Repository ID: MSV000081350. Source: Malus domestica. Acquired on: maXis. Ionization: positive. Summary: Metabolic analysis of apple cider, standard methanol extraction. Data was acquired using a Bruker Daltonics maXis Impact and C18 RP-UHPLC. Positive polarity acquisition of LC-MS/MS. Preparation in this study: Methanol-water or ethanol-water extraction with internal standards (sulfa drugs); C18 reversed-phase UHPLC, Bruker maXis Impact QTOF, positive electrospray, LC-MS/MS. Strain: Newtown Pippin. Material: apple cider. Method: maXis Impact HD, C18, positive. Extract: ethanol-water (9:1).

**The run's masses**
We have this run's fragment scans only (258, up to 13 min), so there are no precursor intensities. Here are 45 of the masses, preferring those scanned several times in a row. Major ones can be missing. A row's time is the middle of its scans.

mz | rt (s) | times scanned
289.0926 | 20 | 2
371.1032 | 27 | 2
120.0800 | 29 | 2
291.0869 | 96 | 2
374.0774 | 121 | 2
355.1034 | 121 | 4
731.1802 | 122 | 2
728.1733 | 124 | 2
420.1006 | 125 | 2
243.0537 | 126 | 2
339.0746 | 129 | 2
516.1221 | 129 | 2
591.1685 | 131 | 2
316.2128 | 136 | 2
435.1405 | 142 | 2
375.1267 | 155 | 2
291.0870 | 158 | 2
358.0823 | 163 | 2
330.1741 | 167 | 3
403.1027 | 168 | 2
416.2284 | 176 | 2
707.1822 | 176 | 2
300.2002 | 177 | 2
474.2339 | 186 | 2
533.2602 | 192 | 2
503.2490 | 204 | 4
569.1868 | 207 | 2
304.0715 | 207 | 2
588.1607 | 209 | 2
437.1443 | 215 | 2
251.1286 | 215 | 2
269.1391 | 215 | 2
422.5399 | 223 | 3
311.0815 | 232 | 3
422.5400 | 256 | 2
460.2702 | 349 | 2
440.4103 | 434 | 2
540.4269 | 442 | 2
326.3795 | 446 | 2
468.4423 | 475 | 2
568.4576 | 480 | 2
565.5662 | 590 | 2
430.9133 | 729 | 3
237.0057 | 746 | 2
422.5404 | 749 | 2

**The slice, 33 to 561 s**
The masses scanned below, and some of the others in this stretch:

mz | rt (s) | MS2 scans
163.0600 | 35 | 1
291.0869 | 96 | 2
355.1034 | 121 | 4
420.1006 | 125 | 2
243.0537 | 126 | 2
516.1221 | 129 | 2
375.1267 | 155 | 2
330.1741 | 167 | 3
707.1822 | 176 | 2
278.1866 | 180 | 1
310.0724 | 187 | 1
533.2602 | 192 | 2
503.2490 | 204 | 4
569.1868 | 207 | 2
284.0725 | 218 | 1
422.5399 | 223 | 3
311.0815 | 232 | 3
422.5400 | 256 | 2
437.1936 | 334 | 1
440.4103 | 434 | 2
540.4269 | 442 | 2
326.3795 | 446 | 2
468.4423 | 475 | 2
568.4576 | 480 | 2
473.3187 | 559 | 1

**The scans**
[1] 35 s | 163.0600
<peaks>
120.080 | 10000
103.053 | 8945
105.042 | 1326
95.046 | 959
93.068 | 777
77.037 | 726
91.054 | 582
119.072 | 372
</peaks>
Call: No annotation.

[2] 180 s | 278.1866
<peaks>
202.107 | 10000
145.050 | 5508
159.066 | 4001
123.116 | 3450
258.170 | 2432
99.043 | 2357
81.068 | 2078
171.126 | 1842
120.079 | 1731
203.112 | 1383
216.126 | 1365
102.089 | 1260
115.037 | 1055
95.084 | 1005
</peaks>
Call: Best ion formula, uncertain: C15H24N3O2+. A better scan would help confirm this. Some main peaks are unassigned, so the spectrum may be mixed.

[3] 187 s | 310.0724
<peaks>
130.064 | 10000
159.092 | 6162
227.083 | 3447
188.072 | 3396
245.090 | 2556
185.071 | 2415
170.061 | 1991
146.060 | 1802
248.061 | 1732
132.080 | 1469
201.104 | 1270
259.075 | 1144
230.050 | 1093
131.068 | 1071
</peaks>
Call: Reads as calcium adduct ion (CaC11H16N3O5+). Confidence 0.52.

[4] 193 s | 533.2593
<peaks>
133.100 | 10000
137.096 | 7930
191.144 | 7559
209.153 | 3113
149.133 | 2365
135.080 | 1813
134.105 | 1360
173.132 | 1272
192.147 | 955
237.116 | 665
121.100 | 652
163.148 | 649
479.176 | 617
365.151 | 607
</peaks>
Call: Tentatively CC1=CC(=O)CC(C)(C)C1C=CC(C)OC1OC(CO)C(O)C(O)C1OC1OC(CO)C(O)C(O)C1O or a related isomer (C25H40O12, [M+H]+). Confidence 0.50.
Peak assignments: m/z 209.153 C13H21O2+; m/z 191.144 C13H19O+; m/z 173.132 C13H17+; m/z 163.148 C12H19+; m/z 149.133 C11H17+; m/z 137.096 C9H13O+; m/z 135.080 C9H11O+; m/z 133.100 C10H13+
Structure candidates for C25H40O12 [M+H]+, most likely first: CC1=CC(=O)CC(C)(C)C1C=CC(C)OC1OC(CO)C(O)C(O)C1OC1OC(CO)C(O)C(O)C1O, p=0.12; CC1=CC(=O)CC(C)(C)C1C=CC(C)OC1OC(COC2OC(CO)C(O)C(O)C2O)C(O)C(O)C1O, p=0.11; none of these, p=0.77

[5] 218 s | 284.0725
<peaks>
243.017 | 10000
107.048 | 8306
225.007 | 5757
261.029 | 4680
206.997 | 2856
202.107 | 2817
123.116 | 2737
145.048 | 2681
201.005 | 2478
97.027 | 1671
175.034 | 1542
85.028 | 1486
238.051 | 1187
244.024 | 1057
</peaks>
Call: Reads as metal adduct ion. Confidence 0.55.

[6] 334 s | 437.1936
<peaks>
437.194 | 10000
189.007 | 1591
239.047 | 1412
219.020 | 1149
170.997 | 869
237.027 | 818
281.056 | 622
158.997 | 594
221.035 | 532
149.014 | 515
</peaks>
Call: Reads as metal adduct ion. Confidence 0.53.

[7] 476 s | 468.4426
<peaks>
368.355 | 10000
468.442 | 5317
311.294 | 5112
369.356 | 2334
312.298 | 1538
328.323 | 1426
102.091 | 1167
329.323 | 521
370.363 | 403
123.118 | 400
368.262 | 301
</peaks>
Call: Best ion formula, uncertain: C29H58NO3+. The call may need more than this one scan.

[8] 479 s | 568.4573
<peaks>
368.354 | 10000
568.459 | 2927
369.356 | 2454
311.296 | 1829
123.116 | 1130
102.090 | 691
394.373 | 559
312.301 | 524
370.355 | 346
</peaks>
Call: Best ion formula, uncertain: C33H62NO6+. A better scan would help confirm this.

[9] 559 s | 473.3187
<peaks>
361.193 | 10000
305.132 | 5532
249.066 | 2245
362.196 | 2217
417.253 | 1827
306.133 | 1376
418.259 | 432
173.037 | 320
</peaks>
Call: C29H46O3P+; most likely C29H45O3P as [M+H]+. No structure assigned.

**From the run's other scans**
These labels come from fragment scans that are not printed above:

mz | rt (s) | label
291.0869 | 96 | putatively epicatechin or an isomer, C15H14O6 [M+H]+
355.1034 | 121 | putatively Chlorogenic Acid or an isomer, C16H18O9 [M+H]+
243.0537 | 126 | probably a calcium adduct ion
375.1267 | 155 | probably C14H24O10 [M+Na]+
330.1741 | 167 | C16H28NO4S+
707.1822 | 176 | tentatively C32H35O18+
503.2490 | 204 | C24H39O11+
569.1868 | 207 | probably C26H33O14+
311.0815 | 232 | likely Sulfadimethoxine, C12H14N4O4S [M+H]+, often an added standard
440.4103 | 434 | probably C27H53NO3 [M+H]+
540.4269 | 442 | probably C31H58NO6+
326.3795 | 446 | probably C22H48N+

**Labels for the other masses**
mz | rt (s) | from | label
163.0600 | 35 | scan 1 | no label
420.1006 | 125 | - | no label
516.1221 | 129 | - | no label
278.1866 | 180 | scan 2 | tentatively C15H24N3O2+ (the spectrum may be mixed)
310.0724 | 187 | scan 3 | probably a calcium adduct ion
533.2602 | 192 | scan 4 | tentatively CC1=CC(=O)CC(C)(C)C1C=CC(C)OC1OC(CO)C(O)C(O)C1OC1OC(CO)C(O)C(O)C1O or an isomer, C25H40O12 [M+H]+
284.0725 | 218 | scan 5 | probably a metal adduct ion
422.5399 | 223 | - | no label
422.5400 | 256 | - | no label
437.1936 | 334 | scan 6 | probably a metal adduct ion
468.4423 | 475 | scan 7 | tentatively C29H58NO3+
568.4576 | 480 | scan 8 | tentatively C33H62NO6+
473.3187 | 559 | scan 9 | probably C29H45O3P [M+H]+